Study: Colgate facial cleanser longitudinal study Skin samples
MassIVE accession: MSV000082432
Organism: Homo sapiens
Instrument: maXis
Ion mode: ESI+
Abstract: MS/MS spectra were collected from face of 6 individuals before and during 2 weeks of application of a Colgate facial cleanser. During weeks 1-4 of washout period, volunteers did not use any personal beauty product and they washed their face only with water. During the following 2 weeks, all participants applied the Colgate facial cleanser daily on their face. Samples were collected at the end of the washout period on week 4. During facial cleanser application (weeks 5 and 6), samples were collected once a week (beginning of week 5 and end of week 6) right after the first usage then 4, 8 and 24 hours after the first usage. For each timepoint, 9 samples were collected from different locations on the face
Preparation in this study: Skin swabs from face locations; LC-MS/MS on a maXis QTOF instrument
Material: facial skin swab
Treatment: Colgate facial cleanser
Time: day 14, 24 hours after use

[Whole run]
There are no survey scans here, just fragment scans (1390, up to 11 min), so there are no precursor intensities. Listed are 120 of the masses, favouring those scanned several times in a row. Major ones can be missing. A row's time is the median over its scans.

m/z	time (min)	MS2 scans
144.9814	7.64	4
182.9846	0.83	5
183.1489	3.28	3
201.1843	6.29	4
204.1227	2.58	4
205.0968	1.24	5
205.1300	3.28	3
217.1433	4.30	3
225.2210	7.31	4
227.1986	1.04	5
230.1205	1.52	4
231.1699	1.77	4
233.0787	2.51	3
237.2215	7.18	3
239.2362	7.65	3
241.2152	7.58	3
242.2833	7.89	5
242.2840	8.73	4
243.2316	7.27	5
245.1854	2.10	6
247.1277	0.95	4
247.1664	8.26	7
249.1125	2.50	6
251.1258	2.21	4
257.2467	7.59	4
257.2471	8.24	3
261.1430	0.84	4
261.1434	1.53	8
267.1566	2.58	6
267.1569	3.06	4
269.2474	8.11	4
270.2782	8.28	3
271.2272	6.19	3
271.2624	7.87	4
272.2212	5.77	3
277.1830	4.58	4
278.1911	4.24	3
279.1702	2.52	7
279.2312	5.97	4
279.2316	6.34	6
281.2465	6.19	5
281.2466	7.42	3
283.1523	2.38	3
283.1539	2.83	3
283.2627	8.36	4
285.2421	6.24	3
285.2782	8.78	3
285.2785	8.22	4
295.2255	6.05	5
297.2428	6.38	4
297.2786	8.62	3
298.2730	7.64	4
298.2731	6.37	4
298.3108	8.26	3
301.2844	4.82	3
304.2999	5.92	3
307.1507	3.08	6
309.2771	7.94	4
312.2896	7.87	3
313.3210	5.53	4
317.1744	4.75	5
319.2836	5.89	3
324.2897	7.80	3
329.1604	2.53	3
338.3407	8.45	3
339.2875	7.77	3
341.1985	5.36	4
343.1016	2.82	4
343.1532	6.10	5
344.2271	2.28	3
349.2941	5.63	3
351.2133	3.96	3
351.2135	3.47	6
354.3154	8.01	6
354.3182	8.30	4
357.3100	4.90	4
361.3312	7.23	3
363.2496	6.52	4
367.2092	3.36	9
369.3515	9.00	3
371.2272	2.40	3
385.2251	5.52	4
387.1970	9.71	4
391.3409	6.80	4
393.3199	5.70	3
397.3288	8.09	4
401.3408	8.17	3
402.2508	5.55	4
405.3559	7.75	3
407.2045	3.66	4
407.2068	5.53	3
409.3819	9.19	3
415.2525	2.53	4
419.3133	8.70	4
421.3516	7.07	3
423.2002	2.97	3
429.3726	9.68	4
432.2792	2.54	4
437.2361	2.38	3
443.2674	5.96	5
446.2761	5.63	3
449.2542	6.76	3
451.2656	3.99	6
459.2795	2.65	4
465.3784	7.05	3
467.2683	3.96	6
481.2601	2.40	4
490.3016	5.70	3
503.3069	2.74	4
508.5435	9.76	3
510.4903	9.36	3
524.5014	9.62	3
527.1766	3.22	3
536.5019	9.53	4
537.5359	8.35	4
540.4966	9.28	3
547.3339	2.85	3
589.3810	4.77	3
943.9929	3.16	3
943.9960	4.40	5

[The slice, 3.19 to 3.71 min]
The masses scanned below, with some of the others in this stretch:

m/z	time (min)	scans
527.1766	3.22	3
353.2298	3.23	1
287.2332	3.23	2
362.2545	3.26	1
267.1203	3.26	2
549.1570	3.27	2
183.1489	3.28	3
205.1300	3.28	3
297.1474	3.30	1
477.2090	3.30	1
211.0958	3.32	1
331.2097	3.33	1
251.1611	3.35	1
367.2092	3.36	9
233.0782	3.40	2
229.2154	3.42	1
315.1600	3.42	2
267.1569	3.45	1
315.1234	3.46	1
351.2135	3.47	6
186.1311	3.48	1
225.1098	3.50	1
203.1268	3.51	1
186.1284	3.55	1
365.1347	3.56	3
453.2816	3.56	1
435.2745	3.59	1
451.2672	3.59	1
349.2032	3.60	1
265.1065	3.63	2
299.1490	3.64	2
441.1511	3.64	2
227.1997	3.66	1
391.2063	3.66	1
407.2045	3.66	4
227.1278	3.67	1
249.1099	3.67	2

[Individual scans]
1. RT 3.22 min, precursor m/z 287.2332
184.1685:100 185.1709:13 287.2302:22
[M+H]+ of C15H30N2O3, probably carboxymethyl-dimethyl-[3-(octanoylamino)propyl]azanium, CCCCCCCC(=O)NCCC[N+](C)(C)CC(=O)[O-]. A better scan would help confirm this. (p = 0.73).
Peak assignments: 184.1685: C11H22NO+; 287.2302: precursor
Chance of each structure for C15H30N2O3 [M+H]+: carboxymethyl-dimethyl-[3-(octanoylamino)propyl]azanium, CCCCCCCC(=O)NCCC[N+](C)(C)CC(=O)[O-] 73%; other 27%

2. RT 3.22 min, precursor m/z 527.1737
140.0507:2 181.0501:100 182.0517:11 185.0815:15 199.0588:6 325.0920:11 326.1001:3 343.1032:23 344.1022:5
Tentatively COc1cc(C(=O)OCC2OC(Oc3cc(OC)c(OC)c(OC)c3)C(O)C(O)C2O)cc(OC)c1O or a related isomer (C24H30O13, [M+H]+). (p = 0.53).
Peak assignments: 181.0501: C9H9O4+; 185.0815: C9H13O4+; 199.0588: C9H11O5+; 325.0920: C15H17O8+; 343.1032: C15H19O9+
Chance of each structure for C24H30O13 [M+H]+: COc1cc(C(=O)OCC2OC(Oc3cc(OC)c(OC)c(OC)c3)C(O)C(O)C2O)cc(OC)c1O 12%; COc1cc(OC)c(OC2OC(COC(=O)c3cc(OC)c(O)c(OC)c3)C(O)C(O)C2O)c(OC)c1 (in silico) 4%; other 84%

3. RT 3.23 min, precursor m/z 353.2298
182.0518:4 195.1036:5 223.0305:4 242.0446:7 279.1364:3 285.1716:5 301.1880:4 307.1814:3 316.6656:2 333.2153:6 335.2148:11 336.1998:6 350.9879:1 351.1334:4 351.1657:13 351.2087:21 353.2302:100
Tentative composition C20H33O5+. A better scan would help confirm this.

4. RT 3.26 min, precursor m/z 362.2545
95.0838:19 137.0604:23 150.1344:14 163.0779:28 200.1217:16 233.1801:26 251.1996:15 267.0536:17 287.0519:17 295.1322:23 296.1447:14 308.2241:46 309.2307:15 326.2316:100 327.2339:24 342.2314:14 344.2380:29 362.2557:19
Tentative composition C18H36NO6+. A better scan would help confirm this. Some main peaks are unassigned, so the spectrum may be mixed.

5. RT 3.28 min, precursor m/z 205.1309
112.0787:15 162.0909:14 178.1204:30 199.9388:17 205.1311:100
Ion formula C10H18N2NaO+; adduct and structure open. A better scan would help confirm this.

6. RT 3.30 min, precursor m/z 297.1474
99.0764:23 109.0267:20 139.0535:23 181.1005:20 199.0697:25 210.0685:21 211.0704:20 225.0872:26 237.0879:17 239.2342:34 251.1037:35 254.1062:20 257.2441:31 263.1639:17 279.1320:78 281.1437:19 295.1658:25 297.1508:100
Tentative composition C19H21O3+. Some main peaks are unassigned, so the spectrum may be mixed.

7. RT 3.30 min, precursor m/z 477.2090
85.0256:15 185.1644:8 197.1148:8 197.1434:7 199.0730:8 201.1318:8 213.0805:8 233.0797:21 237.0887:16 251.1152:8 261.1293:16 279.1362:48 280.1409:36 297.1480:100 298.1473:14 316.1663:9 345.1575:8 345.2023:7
Tentative composition C25H33O9+. (p = 0.58).
Peak assignments: 233.0797: C13H13O4+; 237.0887: C16H13O2+; 279.1362: C19H19O2+; 297.1480: C19H21O3+

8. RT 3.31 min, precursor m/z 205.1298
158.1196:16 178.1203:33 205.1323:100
Tentative composition C10H18N2NaO+. A better scan would help confirm this. (p = 0.82).
Peak assignments: 178.1203: C9H17NNaO+ (HCN lost); 205.1323: precursor

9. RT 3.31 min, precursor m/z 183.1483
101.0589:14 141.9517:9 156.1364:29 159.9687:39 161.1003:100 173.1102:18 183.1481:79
Ion formula C10H19N2O+; adduct and structure open. A better scan would help confirm this. Some main peaks are unassigned, so the spectrum may be mixed.

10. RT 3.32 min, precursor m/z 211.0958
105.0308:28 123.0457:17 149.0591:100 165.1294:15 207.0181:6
Ion C11H15O4+, likely [M+H]+ of C11H14O4; structure open. (p = 0.85).
Peak assignments: 149.0591: C9H9O2+ (C2H6O2 lost)
Chance of each structure for C11H14O4 [M+H]+: 2-(2-Hydroxyethoxy)ethyl benzoate, O=C(OCCOCCO)c1ccccc1 44%; 5-34DiHydroxyPhenylValeric acid, O=C(O)CCCCc1ccc(O)c(O)c1 6%; other 50%

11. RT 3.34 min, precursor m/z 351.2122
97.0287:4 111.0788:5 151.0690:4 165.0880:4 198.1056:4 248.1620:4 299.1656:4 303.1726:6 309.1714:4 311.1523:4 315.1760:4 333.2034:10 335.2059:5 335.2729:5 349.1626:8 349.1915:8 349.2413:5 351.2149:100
Tentative composition C18H32NaO5+. This ion alone may not settle the call.

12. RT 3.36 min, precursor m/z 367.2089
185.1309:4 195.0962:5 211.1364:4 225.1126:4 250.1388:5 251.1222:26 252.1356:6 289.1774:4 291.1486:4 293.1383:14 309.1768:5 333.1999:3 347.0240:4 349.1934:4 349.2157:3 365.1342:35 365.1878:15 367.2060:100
Tentative composition C18H32NaO6+.

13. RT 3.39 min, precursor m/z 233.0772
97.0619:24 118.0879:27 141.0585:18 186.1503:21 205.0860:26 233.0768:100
Ion formula C11H14NaO4+; adduct and structure open. A better scan would help confirm this.

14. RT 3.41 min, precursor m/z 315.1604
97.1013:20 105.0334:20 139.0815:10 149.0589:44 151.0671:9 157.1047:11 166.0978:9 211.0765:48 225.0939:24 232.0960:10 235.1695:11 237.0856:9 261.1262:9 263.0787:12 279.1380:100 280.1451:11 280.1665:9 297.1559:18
Ion C19H23O4+, likely [M+H]+ of C19H22O4; structure open. A better scan would help confirm this. (p = 0.76).
Peak assignments: 97.1013: C7H13+; 105.0334: C7H5O+; 149.0589: C9H9O2+; 211.0765: C14H11O2+; 261.1262: C19H17O+ (3 H2O lost); 279.1380: C19H19O2+ (2 H2O lost)
Chance of each structure for C19H22O4 [M+H]+: Oc1ccc2cc1Oc1ccc(cc1)CCC(O)CC(O)CC2 12%; Oc1ccc2cc1-c1cc(ccc1O)CCC(O)CC(O)CC2 7%; other 81%

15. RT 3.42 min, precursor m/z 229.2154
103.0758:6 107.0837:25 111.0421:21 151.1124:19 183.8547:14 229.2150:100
Tentative composition C14H29O2+. A better scan would help confirm this.

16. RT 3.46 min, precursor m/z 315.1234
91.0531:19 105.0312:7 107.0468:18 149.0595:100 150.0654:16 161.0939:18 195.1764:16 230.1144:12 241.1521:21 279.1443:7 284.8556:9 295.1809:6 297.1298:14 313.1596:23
Ion formula C18H19O5+; adduct and structure open. A better scan would help confirm this. Some main peaks are unassigned, so the spectrum may be mixed.

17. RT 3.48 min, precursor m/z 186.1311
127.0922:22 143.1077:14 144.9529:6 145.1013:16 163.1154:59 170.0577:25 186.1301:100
Unassigned.

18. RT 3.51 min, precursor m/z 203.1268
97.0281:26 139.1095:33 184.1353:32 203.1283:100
Tentative composition C10H19O4+.

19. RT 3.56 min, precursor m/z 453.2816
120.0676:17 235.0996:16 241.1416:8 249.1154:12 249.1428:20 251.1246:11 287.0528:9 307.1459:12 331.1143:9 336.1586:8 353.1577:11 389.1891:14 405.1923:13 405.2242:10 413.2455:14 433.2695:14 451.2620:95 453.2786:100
Tentative formulas, best first: C20H41N2O9+ 0.08.

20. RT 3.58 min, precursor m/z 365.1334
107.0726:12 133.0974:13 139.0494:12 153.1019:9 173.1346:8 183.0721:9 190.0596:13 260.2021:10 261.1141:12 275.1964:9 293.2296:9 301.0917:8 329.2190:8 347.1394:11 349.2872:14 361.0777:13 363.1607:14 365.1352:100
Tentative composition C20H22NaO5+. This ion alone may not settle the call.

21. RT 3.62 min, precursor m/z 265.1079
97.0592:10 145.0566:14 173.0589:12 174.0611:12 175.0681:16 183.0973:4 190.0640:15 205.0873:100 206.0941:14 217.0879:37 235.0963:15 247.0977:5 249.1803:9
Ion formula C14H17O5+; adduct and structure open. A better scan would help confirm this. (p = 0.96).
Peak assignments: 173.0589: C11H9O2+ (C3H8O3 lost); 205.0873: C12H13O3+ (C2H4O2 lost); 235.0963: C13H15O4+ (CH2O lost); 247.0977: C14H15O4+ (H2O lost)
Chance of each structure for C14H16O5 [M+H]+: COC(=O)C1=C(O)CCc2c1ccc(OC)c2OC 12%; 2-(3,4-dimethoxyphenyl)-4-methoxy-2,3-dihydropyran-6-one, COC1=CC(=O)OC(c2ccc(OC)c(OC)c2)C1 3%; other 85%

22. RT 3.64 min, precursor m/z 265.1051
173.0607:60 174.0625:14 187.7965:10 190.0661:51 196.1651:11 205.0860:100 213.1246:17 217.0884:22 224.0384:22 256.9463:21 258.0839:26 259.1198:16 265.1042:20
Ion formula C14H17O5+; adduct and structure open. A better scan would help confirm this.

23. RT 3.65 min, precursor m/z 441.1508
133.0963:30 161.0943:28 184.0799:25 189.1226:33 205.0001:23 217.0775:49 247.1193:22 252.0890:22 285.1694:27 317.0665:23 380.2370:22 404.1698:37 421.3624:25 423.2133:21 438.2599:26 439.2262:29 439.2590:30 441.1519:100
Tentative composition C22H26NaO8+. A better scan would help confirm this. Some main peaks are unassigned, so the spectrum may be mixed.

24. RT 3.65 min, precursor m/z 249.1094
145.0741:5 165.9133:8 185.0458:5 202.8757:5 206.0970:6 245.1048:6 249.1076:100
Tentative composition C12H18NaO4+. A better scan would help confirm this.

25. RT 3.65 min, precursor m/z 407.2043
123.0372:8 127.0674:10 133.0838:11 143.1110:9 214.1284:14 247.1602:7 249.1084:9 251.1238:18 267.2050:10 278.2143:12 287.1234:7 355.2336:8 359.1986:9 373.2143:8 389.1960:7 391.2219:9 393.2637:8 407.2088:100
Tentative composition C22H31O7+. A better scan would help confirm this.

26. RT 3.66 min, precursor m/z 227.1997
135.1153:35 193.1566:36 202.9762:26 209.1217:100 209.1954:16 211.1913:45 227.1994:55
Tentative composition C14H27O2+.

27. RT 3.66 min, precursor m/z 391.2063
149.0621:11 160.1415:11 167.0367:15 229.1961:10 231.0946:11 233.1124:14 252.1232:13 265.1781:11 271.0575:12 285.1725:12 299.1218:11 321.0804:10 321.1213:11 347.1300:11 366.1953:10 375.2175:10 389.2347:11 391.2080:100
Tentative composition C20H32NaO6+. A better scan would help confirm this.

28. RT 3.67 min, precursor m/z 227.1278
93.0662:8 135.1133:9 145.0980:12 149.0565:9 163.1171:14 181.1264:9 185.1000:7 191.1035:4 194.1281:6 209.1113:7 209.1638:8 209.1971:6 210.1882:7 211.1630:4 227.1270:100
Tentative composition C12H19O4+.

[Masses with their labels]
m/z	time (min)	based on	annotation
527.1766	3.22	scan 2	tentatively COc1cc(C(=O)OCC2OC(Oc3cc(OC)c(OC)c(OC)c3)C(O)C(O)C2O)cc(OC)c1O or an isomer, C24H30O13 [M+H]+
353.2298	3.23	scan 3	tentatively C20H33O5+
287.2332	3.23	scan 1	likely carboxymethyl-dimethyl-[3-(octanoylamino)propyl]azanium, C15H30N2O3 [M+H]+, usually a lab contaminant
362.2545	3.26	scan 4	tentatively C18H36NO6+ (the spectrum may be mixed)
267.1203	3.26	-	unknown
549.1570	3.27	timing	probably [M+Na]+ of the molecule that gives 527.1766 (C24H30O13)
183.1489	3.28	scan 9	probably C10H19N2O+ (the spectrum may be mixed)
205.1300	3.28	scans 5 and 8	probably C10H18N2NaO+
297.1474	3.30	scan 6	tentatively C19H21O3+ (the spectrum may be mixed)
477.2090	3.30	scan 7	tentatively C25H33O9+
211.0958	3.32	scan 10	probably C11H14O4 [M+H]+
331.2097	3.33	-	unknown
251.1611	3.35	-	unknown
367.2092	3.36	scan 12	tentatively C18H32NaO6+
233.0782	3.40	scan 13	probably C11H14NaO4+
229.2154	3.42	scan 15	tentatively C14H29O2+
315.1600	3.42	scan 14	probably C19H22O4 [M+H]+
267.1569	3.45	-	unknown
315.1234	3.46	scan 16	probably C18H19O5+ (the spectrum may be mixed)
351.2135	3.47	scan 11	tentatively C18H32NaO5+
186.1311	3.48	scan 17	unknown
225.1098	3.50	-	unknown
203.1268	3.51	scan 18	tentatively C10H19O4+
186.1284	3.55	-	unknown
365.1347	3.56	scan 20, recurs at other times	tentatively C20H22NaO5+ (perhaps background, or a peak's tail)
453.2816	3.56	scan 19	unknown
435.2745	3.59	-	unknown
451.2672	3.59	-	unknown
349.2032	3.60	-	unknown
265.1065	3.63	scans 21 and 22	probably C14H17O5+
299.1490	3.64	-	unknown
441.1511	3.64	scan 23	tentatively C22H26NaO8+ (the spectrum may be mixed)
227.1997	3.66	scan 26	tentatively C14H27O2+
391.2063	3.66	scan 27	tentatively C20H32NaO6+
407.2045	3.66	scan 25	tentatively C22H31O7+
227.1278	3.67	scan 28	tentatively C12H19O4+
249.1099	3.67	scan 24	tentatively C12H18NaO4+

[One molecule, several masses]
- At 3.22 min, 2 masses probably come from one molecule, tentatively COc1cc(C(=O)OCC2OC(Oc3cc(OC)c(OC)c(OC)c3)C(O)C(O)C2O)cc(OC)c1O or an isomer (C24H30O13): 527.1766 [M+H]+ and 549.1570 [M+Na]+.